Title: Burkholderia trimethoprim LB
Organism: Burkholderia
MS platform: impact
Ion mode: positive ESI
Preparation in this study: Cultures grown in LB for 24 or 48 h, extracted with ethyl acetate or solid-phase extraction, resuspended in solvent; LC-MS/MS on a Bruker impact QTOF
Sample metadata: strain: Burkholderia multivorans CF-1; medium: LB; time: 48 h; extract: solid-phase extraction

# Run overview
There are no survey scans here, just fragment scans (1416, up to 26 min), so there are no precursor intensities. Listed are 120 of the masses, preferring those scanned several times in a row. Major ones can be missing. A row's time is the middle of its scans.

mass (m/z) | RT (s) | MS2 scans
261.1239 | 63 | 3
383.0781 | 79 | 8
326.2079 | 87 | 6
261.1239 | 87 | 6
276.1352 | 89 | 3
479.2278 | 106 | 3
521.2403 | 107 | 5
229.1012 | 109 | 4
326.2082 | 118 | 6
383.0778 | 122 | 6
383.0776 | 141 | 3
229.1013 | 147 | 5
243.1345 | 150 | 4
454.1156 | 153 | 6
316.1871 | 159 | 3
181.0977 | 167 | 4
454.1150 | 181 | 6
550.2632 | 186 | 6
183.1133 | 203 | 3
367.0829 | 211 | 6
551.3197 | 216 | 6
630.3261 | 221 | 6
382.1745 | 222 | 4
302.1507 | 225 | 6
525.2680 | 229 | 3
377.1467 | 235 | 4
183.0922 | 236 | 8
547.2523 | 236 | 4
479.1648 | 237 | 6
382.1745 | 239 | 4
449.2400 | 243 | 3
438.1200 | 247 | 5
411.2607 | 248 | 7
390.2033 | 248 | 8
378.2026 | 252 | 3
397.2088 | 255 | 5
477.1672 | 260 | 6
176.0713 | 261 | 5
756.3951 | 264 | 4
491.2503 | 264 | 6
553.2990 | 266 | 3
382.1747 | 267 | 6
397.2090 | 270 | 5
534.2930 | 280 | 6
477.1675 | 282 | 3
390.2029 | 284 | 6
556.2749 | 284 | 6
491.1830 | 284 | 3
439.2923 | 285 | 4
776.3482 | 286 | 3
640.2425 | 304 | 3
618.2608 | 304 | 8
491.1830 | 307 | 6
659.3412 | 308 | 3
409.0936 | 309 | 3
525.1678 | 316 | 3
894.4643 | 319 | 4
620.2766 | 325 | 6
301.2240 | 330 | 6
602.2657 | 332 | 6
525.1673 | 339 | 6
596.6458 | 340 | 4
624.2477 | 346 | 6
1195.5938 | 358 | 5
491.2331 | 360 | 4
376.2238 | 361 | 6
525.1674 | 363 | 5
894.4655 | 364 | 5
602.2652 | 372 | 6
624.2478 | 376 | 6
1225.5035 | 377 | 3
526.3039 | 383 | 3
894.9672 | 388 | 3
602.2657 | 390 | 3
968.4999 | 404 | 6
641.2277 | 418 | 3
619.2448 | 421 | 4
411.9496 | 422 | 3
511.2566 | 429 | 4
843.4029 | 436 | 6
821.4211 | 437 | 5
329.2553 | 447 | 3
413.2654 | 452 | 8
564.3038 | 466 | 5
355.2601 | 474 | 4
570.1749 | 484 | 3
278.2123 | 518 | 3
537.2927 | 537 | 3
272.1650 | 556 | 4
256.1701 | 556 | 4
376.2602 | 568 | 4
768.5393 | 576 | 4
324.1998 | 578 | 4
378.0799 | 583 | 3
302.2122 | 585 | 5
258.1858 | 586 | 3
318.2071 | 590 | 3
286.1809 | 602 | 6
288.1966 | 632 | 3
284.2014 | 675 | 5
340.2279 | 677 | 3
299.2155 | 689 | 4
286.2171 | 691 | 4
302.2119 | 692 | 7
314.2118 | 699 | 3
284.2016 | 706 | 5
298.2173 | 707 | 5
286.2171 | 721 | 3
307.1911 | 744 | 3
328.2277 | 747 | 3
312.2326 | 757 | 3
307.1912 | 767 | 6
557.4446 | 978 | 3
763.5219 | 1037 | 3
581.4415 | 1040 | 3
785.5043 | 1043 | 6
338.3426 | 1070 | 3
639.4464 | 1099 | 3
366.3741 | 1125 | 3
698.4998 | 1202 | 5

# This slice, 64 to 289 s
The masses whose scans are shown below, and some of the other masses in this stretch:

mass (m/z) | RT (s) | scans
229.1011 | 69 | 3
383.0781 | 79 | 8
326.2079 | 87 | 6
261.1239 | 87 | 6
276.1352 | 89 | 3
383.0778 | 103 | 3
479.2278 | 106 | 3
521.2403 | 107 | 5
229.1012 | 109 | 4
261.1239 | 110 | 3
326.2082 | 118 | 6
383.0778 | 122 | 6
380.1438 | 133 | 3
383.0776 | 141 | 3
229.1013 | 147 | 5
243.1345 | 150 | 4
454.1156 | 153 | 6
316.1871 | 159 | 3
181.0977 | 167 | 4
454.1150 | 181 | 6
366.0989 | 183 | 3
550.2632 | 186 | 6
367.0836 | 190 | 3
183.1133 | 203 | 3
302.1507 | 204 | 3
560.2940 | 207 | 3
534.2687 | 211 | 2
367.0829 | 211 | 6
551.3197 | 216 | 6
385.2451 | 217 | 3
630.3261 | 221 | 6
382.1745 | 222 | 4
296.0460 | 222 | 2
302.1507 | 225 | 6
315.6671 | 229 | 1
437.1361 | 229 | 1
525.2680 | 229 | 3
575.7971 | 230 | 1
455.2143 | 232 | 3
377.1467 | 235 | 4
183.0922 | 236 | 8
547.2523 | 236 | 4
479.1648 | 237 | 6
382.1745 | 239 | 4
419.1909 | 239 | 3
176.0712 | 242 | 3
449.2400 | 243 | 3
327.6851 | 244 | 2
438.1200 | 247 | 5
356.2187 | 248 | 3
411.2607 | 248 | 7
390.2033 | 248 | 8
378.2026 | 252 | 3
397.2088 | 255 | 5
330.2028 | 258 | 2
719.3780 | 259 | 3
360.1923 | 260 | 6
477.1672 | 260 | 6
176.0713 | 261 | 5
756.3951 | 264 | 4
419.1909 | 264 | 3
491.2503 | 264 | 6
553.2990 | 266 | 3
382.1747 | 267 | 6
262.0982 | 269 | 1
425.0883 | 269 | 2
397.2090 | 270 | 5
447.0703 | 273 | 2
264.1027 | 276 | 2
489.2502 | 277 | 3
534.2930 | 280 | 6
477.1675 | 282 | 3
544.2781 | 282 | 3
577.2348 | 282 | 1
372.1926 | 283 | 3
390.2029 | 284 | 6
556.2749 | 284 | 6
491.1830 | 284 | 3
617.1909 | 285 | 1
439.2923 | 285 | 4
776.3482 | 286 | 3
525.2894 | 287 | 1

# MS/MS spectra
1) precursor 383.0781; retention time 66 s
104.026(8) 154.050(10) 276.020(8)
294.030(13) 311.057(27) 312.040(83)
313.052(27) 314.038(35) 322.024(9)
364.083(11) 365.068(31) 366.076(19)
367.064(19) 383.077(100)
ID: [M+H]+ of C14H20Cl2N2O6; best candidate, uncertain: Bactobolin, CC(N)C(=O)NC1C2C(=C(O)CC(O)C2O)C(=O)OC1(C)C(Cl)Cl. (p = 0.65).
Ranked candidates for C14H20Cl2N2O6 [M+H]+:
  Bactobolin, CC(N)C(=O)NC1C2C(=C(O)CC(O)C2O)C(=O)OC1(C)C(Cl)Cl: 0.65
  CC(N)C(=O)NC1C2C(=O)C(=O)C(O)C(O)C2COC1(C)C(Cl)Cl: 0.03
  not listed: 0.32
Peak assignments:
  383.077 C14H21Cl2N2O6+ precursor
  366.076 C14H20Cl2N2O5+•
  365.068 C14H19Cl2N2O5+ (H2O lost)
  322.024 C12H14Cl2NO5+ (C2H7NO lost)
  312.040 C11H16Cl2NO5+ (C3H5NO lost)
  294.030 C11H14Cl2NO4+ (C3H7NO2 lost)
  276.020 C11H12Cl2NO3+
  154.050 C7H8NO3+
  104.026 C4H7ClN+

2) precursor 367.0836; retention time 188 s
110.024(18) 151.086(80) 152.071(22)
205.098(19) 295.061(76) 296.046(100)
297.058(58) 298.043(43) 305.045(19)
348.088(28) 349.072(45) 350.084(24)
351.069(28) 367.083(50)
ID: Likely formula C14H20Cl2N2O5 ([M+H]+, ion C14H21Cl2N2O5+). This scan alone may not settle the call. (p = 0.90).
Ranked candidates for C14H20Cl2N2O5 [M+H]+:
  CC(N)C(=O)NC1C2CC(O)CC(O)=C2C(=O)OC1(C)C(Cl)Cl: 0.38
  CC(N)C(=O)NC1C2C(=C(O)CCC2O)C(=O)OC1(C)C(Cl)Cl: 0.14
  not listed: 0.48
Peak assignments:
  367.083 C14H21Cl2N2O5+ precursor
  349.072 C14H19Cl2N2O4+ (H2O lost)
  305.045 C12H15Cl2N2O3+ (C2H6O2 lost)
  296.046 C11H16Cl2NO4+ (C3H5NO lost)
  295.061 C11H17Cl2N2O3+ (C3H4O2 lost)
  205.098 C11H13N2O2+
  152.071 C8H10NO2+
  151.086 C8H11N2O+
  110.024 C5H4NO2+

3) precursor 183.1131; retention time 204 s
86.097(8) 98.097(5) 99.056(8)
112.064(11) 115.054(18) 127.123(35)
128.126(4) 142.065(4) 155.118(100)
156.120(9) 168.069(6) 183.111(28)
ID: Likely formula C9H14N2O2 ([M+H]+, ion C9H15N2O2+). (p = 0.79).
Ranked candidates for C9H14N2O2 [M+H]+:
  Cyclo(dehydroala-Leu), C=C1NC(=O)C(CC(C)C)NC1=O: 0.25
  Brevibactin B, CC=C1NC(=O)C(C(C)C)NC1=O: 0.04
  not listed: 0.71
Peak assignments:
  183.111 C9H15N2O2+ precursor
  155.118 C8H15N2O+ (CO lost)
  127.123 C7H15N2+ (C2O2 lost)
  99.056 C4H7N2O+ (C5H8O lost)
  98.097 C6H12N+ (C3H3NO2 lost)
  86.097 C5H12N+ (C4H3NO2 lost)

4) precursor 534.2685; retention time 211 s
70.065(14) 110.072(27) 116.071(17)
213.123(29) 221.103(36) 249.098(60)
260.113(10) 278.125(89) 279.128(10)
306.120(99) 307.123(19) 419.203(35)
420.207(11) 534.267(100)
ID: Likely formula C24H35N7O7 ([M+H]+, ion C24H36N7O7+). (p = 0.80). Class: Polypeptides.
Ranked candidates for C24H35N7O7 [M+H]+:
  CC(C)CC(NC(=O)CNC(=O)C(Cc1cnc[nH]1)NC(=O)C1CCC(=O)N1)C(=O)N1CCCC1C(=O)O (in silico): 0.08
  CCC(C)C(NC(=O)CNC(=O)C(Cc1cnc[nH]1)NC(=O)C1CCC(=O)N1)C(=O)N1CCCC1C(=O)O (in silico): 0.05
  not listed: 0.87
Peak assignments:
  534.267 C24H36N7O7+ precursor
  306.120 C13H16N5O4+
  278.125 C12H16N5O3+
  260.113 C11H18NO6+
  249.098 C11H13N4O3+
  221.103 C9H17O6+
  213.123 C10H17N2O3+
  116.071 C5H10NO2+
  110.072 C5H8N3+
  70.065 C4H8N+

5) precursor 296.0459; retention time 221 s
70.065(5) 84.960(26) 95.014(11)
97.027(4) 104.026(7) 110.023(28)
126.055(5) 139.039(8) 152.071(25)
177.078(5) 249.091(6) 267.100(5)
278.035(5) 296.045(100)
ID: Losses from the precursor: H2O to 278.035. Low-mass fragments fit 70.065 C4H8N+.

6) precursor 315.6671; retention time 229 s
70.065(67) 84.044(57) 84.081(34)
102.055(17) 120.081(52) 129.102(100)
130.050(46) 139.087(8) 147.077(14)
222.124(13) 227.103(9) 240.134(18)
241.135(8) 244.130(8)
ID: Low-mass fragments fit 102.055 C4H8NO2+, 84.081 C5H10N+, 84.044 C4H6NO+, 70.065 C4H8N+.

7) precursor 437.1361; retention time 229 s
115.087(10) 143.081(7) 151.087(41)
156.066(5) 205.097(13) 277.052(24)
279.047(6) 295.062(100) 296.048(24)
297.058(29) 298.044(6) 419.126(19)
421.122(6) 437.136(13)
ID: Tentative formulas, best first: C18H26N2NaO7S+ 0.65; C24H17N6O3+ 0.10. The first would be C18H26N2O7S as [M+Na]+. If C18H26N2NaO7S+: fragment formulas: 419.126 C18H24N2NaO6S+, 297.058 C17H13O3S+, 295.062 C12H16NaO5S+, 277.052 C12H14NaO4S+, 205.097 C11H13N2O2+, 156.066 C7H10NO3+, 151.087 C8H11N2O+, 143.081 C6H11N2O2+, 115.087 C5H11N2O+. Losses from the precursor: H2O to 419.126.

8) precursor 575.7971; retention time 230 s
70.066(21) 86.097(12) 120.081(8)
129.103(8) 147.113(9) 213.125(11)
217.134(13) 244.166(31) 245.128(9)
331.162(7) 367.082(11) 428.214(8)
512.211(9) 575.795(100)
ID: Low-mass fragments fit 147.113 C6H15N2O2+, 120.081 C8H10N+, 86.097 C5H12N+, 70.066 C4H8N+.

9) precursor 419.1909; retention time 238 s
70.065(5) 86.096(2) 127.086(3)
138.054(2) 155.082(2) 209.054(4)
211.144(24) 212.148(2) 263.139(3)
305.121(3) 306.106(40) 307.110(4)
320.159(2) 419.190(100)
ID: Likely formula C18H28N4O6 ([M+Na]+, ion C18H28N4NaO6+). (p = 0.86). Class: Polypeptides. This ion alone may not settle the call.
Peak assignments:
  419.190 C18H28N4NaO6+ precursor
  306.106 C12H17N3NaO5+
  263.139 C14H19N2O3+
  211.144 C11H19N2O2+
  209.054 C7H10N2NaO4+
  155.082 C7H11N2O2+
  127.086 C6H11N2O+
  86.096 C5H12N+
  70.065 C4H8N+

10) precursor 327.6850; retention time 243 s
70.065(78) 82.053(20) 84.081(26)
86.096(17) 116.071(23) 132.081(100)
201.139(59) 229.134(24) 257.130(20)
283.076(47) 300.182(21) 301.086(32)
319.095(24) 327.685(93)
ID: Low-mass fragments fit 116.071 C5H10NO2+, 86.096 C5H12N+, 84.081 C5H10N+, 70.065 C4H8N+.

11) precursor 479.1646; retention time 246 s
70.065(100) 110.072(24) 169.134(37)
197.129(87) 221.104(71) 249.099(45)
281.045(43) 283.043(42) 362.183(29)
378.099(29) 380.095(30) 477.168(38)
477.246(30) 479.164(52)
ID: Low-mass fragments fit 169.134 C9H17N2O+, 110.072 C5H8N3+, 70.065 C4H8N+.

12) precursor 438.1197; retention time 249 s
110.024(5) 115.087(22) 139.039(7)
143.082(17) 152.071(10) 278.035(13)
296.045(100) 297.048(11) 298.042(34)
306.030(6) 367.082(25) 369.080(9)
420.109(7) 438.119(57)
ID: Tentatively Bactobolin D, CC(N)C(=O)NC(C)C(=O)NC1C2CC(O)CC(O)=C2C(=O)OC1(C)C(Cl)Cl or a related isomer (C17H25Cl2N3O6, [M+H]+). (p = 0.63). Class: Carboxylic acids and derivatives.
Peak assignments:
  438.119 C17H26Cl2N3O6+ precursor
  420.109 C17H24Cl2N3O5+ (H2O lost)
  367.082 C14H21Cl2N2O5+ (C3H5NO lost)
  306.030 C12H14Cl2NO4+
  296.045 C11H16Cl2NO4+
  278.035 C11H14Cl2NO3+
  152.071 C8H10NO2+
  143.082 C6H11N2O2+
  139.039 C7H7O3+
  115.087 C5H11N2O+
  110.024 C5H4NO2+

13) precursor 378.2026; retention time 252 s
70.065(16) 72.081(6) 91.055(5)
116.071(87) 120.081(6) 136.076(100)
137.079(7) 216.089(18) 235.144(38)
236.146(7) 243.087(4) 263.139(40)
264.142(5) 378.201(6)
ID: Likely formula C19H27N3O5 ([M+H]+, ion C19H28N3O5+). (p = 0.97). Class: Carboxylic acids and derivatives.
Ranked candidates for C19H27N3O5 [M+H]+:
  Val-Tyr-Pro, CC(C)C(N)C(=O)NC(Cc1ccc(O)cc1)C(=O)N1CCCC1C(=O)O: 0.27
  Tyr-Val-Pro, CC(C)C(NC(=O)C(N)Cc1ccc(O)cc1)C(=O)N1CCCC1C(=O)O: 0.20
  not listed: 0.53
Peak assignments:
  378.201 C19H28N3O5+ precursor
  263.139 C14H19N2O3+
  235.144 C13H19N2O2+
  216.089 C12H12N2O2+•
  136.076 C8H10NO+
  120.081 C8H10N+
  116.071 C5H10NO2+
  91.055 C7H7+
  72.081 C4H10N+
  70.065 C4H8N+

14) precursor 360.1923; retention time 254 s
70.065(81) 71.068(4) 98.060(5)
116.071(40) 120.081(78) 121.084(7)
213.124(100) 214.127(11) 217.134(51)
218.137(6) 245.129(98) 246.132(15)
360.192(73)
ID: Likely Phe-Pro-Pro, NC(Cc1ccccc1)C(=O)N1CCCC1C(=O)N1CCCC1C(=O)O or a close isomer (C19H25N3O4, [M+H]+). (p = 0.75). Class: Polypeptides.
Peak assignments:
  360.192 C19H26N3O4+ precursor
  245.129 C14H17N2O2+
  217.134 C13H17N2O+
  213.124 C10H17N2O3+
  120.081 C8H10N+
  116.071 C5H10NO2+
  98.060 C5H8NO+
  70.065 C4H8N+

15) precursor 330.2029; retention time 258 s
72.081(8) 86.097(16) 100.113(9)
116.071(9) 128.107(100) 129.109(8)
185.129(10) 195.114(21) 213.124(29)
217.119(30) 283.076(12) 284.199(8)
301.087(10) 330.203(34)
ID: Likely formula C15H27N3O5 ([M+H]+, ion C15H28N3O5+). (p = 0.84). Class: Carboxylic acids and derivatives.
Peak assignments:
  330.203 C15H28N3O5+ precursor
  217.119 C9H17N2O4+
  213.124 C10H17N2O3+
  195.114 C10H15N2O2+
  185.129 C9H17N2O2+
  128.107 C7H14NO+
  116.071 C5H10NO2+
  100.113 C6H14N+
  86.097 C5H12N+
  72.081 C4H10N+

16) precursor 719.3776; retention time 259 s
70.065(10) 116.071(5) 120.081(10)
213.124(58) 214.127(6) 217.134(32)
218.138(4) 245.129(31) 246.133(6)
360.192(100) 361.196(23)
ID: The ion is C38H51N6O8+. (p = 0.98). Class: Polypeptides.
Peak assignments:
  360.192 C19H26N3O4+
  245.129 C14H17N2O2+
  217.134 C13H17N2O+
  213.124 C10H17N2O3+
  120.081 C8H10N+
  116.071 C5H10NO2+
  70.065 C4H8N+

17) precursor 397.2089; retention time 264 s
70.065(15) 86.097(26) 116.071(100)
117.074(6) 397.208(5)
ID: Likely formula C18H28N4O6 ([M+H]+, ion C18H29N4O6+). (p = 0.87). Class: Polypeptides.
Ranked candidates for C18H28N4O6 [M+H]+:
  CC(C)CC(NC(=O)CNC(=O)C1CCC(=O)N1)C(=O)N1CCCC1C(=O)O (in silico): 0.14
  CCC(C)C(NC(=O)CNC(=O)C1CCC(=O)N1)C(=O)N1CCCC1C(=O)O (in silico): 0.06
  not listed: 0.80
Peak assignments:
  397.208 C18H29N4O6+ precursor
  116.071 C5H10NO2+
  86.097 C5H12N+
  70.065 C4H8N+

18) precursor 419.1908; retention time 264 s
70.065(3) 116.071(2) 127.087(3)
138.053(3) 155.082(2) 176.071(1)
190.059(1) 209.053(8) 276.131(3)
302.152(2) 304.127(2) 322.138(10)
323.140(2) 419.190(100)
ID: Likely formula C18H28N4O6 ([M+Na]+, ion C18H28N4NaO6+). (p = 0.87). Class: Polypeptides.
Ranked candidates for C18H28N4O6 [M+Na]+:
  CCC(C)C(NC(=O)CNC(=O)C1CCC(=O)N1)C(=O)N1CCCC1C(=O)O (in silico): 0.12
  CC(C)CC(NC(=O)CNC(=O)C1CCC(=O)N1)C(=O)N1CCCC1C(=O)O (in silico): 0.05
  not listed: 0.83
Peak assignments:
  419.190 C18H28N4NaO6+ precursor
  322.138 C13H21N3NaO5+ (C5H7NO lost)
  304.127 C13H19N3NaO4+
  209.053 C7H10N2NaO4+
  190.059 C7H9N3NaO2+
  176.071 C10H10NO2+
  155.082 C7H11N2O2+
  138.053 C5H9NNaO2+
  127.087 C6H11N2O+
  116.071 C5H10NO2+
  70.065 C4H8N+

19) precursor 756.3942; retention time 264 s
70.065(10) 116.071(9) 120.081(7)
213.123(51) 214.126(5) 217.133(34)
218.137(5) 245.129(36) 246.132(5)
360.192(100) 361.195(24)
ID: Best ion formula, uncertain: C37H54N7O10+. (p = 0.89). Class: Polypeptides.
Peak assignments:
  360.192 C19H26N3O4+
  245.129 C14H17N2O2+
  217.133 C13H17N2O+
  213.123 C10H17N2O3+
  120.081 C8H10N+
  116.071 C5H10NO2+
  70.065 C4H8N+

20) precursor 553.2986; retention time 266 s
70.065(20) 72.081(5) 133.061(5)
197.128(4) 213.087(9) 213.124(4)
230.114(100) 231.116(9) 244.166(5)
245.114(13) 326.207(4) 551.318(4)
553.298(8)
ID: Likely formula C25H40N6O8 ([M+H]+, ion C25H41N6O8+). (p = 0.97).
Ranked candidates for C25H40N6O8 [M+H]+:
  CCC(C)C(NC(=O)C1CCC(=O)N1)C(=O)NC(C(=O)N1CCCC1C(=O)NC(CC(N)=O)C(=O)O)C(C)C (in silico): 0.16
  CC(C)CC(NC(=O)C1CCC(=O)N1)C(=O)NC(C(=O)N1CCCC1C(=O)NC(CC(N)=O)C(=O)O)C(C)C (in silico): 0.03
  not listed: 0.81
Peak assignments:
  553.298 C25H41N6O8+ precursor
  326.207 C16H28N3O4+
  244.166 C11H22N3O3+
  230.114 C9H16N3O4+
  213.124 C10H17N2O3+
  213.087 C9H13N2O4+
  133.061 C4H9N2O3+
  72.081 C4H10N+
  70.065 C4H8N+

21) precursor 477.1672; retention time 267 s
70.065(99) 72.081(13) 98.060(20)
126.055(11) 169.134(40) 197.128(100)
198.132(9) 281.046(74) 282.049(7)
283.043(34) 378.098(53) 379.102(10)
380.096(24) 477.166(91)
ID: Tentative formulas, best first: C26H25N2O7+ 0.20. Low-mass fragments fit 169.134 C9H17N2O+, 126.055 C6H8NO2+, 98.060 C5H8NO+, 72.081 C4H10N+, 70.065 C4H8N+.

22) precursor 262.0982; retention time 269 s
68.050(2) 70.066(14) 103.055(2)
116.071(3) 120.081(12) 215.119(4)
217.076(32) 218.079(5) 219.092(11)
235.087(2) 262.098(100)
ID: [M+H]+ of C16H11N3O; best candidate, uncertain: 10H-indolo[3,2-b]quinoline-11-carboxamide, NC(=O)c1c2ccccc2nc2c1[nH]c1ccccc12. (p = 0.61).
Ranked candidates for C16H11N3O [M+H]+:
  10H-indolo[3,2-b]quinoline-11-carboxamide, NC(=O)c1c2ccccc2nc2c1[nH]c1ccccc12: 0.61
  not listed: 0.39
Peak assignments:
  262.098 C16H12N3O+ precursor
  235.087 C15H11N2O+ (HCN lost)
  219.092 C15H11N2+ (HNCO lost)
  217.076 C15H9N2+ (CH3NO lost)
  103.055 C8H7+
  68.050 C4H6N+

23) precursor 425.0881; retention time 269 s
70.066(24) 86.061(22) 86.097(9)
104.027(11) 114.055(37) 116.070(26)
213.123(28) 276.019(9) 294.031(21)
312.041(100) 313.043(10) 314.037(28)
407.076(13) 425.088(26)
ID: [M+H]+ of C16H22Cl2N2O7; best candidate, uncertain: CC(=O)NC(C)C(=O)NC1C2C(=C(O)CC(O)C2O)C(=O)OC1(C)C(Cl)Cl. (p = 0.56).
Ranked candidates for C16H22Cl2N2O7 [M+H]+:
  CC(=O)NC(C)C(=O)NC1C2C(=C(O)CC(O)C2O)C(=O)OC1(C)C(Cl)Cl: 0.56
  not listed: 0.44
Peak assignments:
  425.088 C16H23Cl2N2O7+ precursor
  312.041 C11H16Cl2NO5+
  294.031 C11H14Cl2NO4+
  276.019 C11H12Cl2NO3+
  213.123 C10H17N2O3+
  116.070 C5H10NO2+
  114.055 C5H8NO2+
  104.027 C4H7ClN+
  86.097 C5H12N+
  86.061 C4H8NO+
  70.066 C4H8N+

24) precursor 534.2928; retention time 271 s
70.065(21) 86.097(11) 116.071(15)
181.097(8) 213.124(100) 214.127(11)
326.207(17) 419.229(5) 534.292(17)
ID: Likely formula C26H39N5O7 ([M+H]+, ion C26H40N5O7+). (p = 0.97).
Peak assignments:
  534.292 C26H40N5O7+ precursor
  419.229 C21H31N4O5+
  213.124 C10H17N2O3+
  181.097 C9H13N2O2+
  116.071 C5H10NO2+
  86.097 C5H12N+
  70.065 C4H8N+

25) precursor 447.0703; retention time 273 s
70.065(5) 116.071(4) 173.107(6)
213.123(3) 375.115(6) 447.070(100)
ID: Comes out with scan 23, and together they fit one molecule, C16H22Cl2N2O7, as [M+H]+ there and [M+Na]+ here. [M+Na]+ of C16H22Cl2N2O7; best candidate, uncertain: CC(=O)NC(C)C(=O)NC1C2C(=C(O)CC(O)C2O)C(=O)OC1(C)C(Cl)Cl. This ion alone may not settle the call. (p = 0.52).
Peak assignments:
  447.070 C16H22Cl2N2NaO7+ precursor
  213.123 C10H17N2O3+
  173.107 C11H13N2+
  116.071 C5H10NO2+
  70.065 C4H8N+

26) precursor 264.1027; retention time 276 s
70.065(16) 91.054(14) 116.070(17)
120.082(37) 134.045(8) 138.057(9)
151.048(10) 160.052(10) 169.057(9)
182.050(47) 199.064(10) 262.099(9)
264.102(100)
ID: Low-mass fragments fit 91.054 C7H7+, 70.065 C4H8N+.

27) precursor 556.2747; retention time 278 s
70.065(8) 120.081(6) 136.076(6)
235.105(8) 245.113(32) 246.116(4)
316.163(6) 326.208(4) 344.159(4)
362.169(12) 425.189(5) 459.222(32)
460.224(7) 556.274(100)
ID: Elutes with scan 24, and the two masses fit one molecule, C26H39N5O7, as [M+H]+ there and [M+Na]+ here. That would make the ion C26H39N5NaO7+.
Peak assignments:
  556.274 C26H39N5NaO7+ precursor
  459.222 C21H32N4NaO6+ (C5H7NO lost)
  425.189 C16H28N5NaO7+•
  362.169 C16H25N3NaO5+
  344.159 C16H23N3NaO4+
  326.208 C16H28N3O4+
  316.163 C15H23N3NaO3+
  245.113 C10H17N2O5+
  235.105 C10H16N2NaO3+
  136.076 C8H10NO+
  120.081 C8H10N+
  70.065 C4H8N+

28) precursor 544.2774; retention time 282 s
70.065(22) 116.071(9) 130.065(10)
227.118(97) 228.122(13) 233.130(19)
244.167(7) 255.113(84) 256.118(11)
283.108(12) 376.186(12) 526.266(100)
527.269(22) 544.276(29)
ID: Losses from the precursor: H2O to 526.266. Low-mass fragments fit 130.065 C9H8N+, 116.071 C5H10NO2+, 70.065 C4H8N+.

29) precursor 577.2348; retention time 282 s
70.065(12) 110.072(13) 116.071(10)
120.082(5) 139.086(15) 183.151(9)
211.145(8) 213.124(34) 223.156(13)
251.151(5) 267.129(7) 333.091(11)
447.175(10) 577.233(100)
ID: Best formula C28H29FN8O5 as [M+H]+; not identified further.
Peak assignments:
  577.233 C28H30FN8O5+ precursor
  447.175 C27H20FN6+
  267.129 C17H16FN2+
  139.086 C5H9N5+•
  120.082 C5H11FNO+
  116.071 C5H10NO2+
  70.065 C4H8N+

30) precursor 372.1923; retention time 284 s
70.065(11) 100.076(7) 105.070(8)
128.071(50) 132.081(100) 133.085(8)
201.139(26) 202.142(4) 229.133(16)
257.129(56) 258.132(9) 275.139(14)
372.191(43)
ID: Likely formula C20H25N3O4 ([M+H]+, ion C20H26N3O4+). (p = 0.95). Class: Carboxylic acids and derivatives.
Peak assignments:
  372.191 C20H26N3O4+ precursor
  275.139 C15H19N2O3+ (C5H7NO lost)
  257.129 C15H17N2O2+
  229.133 C14H17N2O+
  201.139 C13H17N2+
  132.081 C9H10N+
  128.071 C6H10NO2+
  105.070 C8H9+
  100.076 C5H10NO+
  70.065 C4H8N+

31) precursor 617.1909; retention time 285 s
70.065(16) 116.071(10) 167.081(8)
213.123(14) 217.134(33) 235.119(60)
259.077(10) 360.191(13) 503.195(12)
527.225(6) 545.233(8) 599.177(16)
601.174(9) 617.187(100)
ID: Tentative formulas, best first: C30H27F2N8O3S+ 0.50; C26H32F3N4O8S+ 0.50. Low-mass fragments fit 167.081 C8H11N2O2+, 116.071 C5H10NO2+, 70.065 C4H8N+.

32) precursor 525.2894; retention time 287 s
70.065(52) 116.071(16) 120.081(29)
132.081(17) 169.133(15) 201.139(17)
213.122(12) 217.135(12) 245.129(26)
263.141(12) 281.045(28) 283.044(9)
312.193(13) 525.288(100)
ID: Low-mass fragments fit 169.133 C9H17N2O+, 132.081 C9H10N+, 120.081 C8H10N+, 116.071 C5H10NO2+, 70.065 C4H8N+.

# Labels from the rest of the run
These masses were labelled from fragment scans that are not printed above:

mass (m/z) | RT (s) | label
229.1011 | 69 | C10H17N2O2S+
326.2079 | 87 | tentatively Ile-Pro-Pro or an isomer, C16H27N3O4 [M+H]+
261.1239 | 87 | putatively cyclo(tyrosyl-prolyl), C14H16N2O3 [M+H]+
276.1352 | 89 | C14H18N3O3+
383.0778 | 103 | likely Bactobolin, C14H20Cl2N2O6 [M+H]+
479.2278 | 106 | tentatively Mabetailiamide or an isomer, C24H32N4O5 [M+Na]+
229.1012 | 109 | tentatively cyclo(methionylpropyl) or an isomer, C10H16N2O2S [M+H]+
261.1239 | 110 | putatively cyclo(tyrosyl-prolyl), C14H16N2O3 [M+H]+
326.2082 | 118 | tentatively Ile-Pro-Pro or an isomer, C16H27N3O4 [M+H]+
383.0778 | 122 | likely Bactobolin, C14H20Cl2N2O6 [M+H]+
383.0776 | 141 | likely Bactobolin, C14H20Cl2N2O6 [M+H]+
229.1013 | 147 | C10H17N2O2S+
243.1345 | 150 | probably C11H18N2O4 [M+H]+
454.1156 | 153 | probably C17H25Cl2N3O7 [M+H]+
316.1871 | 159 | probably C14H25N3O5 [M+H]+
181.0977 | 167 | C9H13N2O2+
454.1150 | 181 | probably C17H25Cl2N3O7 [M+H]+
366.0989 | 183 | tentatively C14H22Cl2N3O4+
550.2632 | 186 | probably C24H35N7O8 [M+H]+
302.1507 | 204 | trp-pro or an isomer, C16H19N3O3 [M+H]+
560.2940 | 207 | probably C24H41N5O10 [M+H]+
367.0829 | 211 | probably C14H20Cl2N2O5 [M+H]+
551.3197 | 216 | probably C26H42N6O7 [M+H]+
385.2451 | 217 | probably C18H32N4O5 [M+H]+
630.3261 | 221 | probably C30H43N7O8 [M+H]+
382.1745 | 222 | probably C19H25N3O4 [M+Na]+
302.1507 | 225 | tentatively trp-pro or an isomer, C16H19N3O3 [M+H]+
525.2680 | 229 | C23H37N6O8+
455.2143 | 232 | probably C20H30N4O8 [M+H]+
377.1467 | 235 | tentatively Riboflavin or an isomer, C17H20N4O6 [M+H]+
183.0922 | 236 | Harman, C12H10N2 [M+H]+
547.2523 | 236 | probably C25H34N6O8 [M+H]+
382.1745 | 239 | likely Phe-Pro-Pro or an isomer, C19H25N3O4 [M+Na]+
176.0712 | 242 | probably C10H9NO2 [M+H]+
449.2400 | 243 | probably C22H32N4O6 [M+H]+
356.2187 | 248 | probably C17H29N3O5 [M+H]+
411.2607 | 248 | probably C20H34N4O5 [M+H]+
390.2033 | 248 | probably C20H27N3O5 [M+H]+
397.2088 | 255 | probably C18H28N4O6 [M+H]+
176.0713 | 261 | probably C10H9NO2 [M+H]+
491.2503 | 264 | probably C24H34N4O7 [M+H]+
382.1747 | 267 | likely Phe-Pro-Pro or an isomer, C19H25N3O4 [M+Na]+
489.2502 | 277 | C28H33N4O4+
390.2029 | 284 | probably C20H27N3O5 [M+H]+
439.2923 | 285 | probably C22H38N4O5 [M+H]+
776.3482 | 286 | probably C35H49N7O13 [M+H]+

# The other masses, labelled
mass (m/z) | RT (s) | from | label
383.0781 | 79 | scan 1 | tentatively Bactobolin, C14H20Cl2N2O6 [M+H]+
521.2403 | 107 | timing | probably [2M+H]+ of the molecule that gives 261.1239 (putatively cyclo(tyrosyl-prolyl))
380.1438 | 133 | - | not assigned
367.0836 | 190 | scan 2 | probably C14H20Cl2N2O5 [M+H]+
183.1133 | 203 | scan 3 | probably C9H14N2O2 [M+H]+
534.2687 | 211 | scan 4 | probably C24H35N7O7 [M+H]+
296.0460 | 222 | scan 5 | not assigned
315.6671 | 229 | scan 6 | not assigned
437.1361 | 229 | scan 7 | not assigned
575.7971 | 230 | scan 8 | not assigned
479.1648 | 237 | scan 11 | not assigned
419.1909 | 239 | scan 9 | probably C18H28N4O6 [M+Na]+
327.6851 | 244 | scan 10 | not assigned
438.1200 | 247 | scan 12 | tentatively Bactobolin D or an isomer, C17H25Cl2N3O6 [M+H]+
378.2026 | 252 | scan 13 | probably C19H27N3O5 [M+H]+
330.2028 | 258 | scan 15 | probably C15H27N3O5 [M+H]+
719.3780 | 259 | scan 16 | C38H51N6O8+
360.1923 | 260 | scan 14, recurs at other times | likely Phe-Pro-Pro or an isomer, C19H25N3O4 [M+H]+ (perhaps background, or a peak's tail)
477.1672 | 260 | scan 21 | not assigned
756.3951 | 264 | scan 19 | tentatively C37H54N7O10+
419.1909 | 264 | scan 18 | probably C18H28N4O6 [M+Na]+
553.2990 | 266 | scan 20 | probably C25H40N6O8 [M+H]+
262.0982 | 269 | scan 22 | tentatively 10H-indolo[3,2-b]quinoline-11-carboxamide, C16H11N3O [M+H]+
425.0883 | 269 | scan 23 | tentatively CC(=O)NC(C)C(=O)NC1C2C(=C(O)CC(O)C2O)C(=O)OC1(C)C(Cl)Cl, C16H22Cl2N2O7 [M+H]+
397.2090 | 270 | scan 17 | probably C18H28N4O6 [M+H]+
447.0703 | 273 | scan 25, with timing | probably [M+Na]+ of the molecule that gives 425.0883 (C16H22Cl2N2O7)
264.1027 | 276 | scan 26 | not assigned
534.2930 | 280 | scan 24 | probably C26H39N5O7 [M+H]+
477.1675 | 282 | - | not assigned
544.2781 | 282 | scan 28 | not assigned
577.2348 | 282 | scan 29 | probably C28H29FN8O5 [M+H]+
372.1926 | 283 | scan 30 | probably C20H25N3O4 [M+H]+
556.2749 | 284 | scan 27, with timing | probably [M+Na]+ of the molecule that gives 534.2930 (C26H39N5O7)
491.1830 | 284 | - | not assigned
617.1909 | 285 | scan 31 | not assigned
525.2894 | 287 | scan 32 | not assigned

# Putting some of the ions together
- At 110 s, 2 masses probably come from one molecule, putatively cyclo(tyrosyl-prolyl) (C14H16N2O3): 261.1239 [M+H]+ and 521.2403 [2M+H]+.
- At 269 s, 2 masses probably come from one molecule, tentatively CC(=O)NC(C)C(=O)NC1C2C(=C(O)CC(O)C2O)C(=O)OC1(C)C(Cl)Cl (C16H22Cl2N2O7): 425.0883 [M+H]+ and 447.0703 [M+Na]+.
- At 280 s, 2 masses probably come from one molecule, C26H39N5O7: 534.2930 [M+H]+ and 556.2749 [M+Na]+.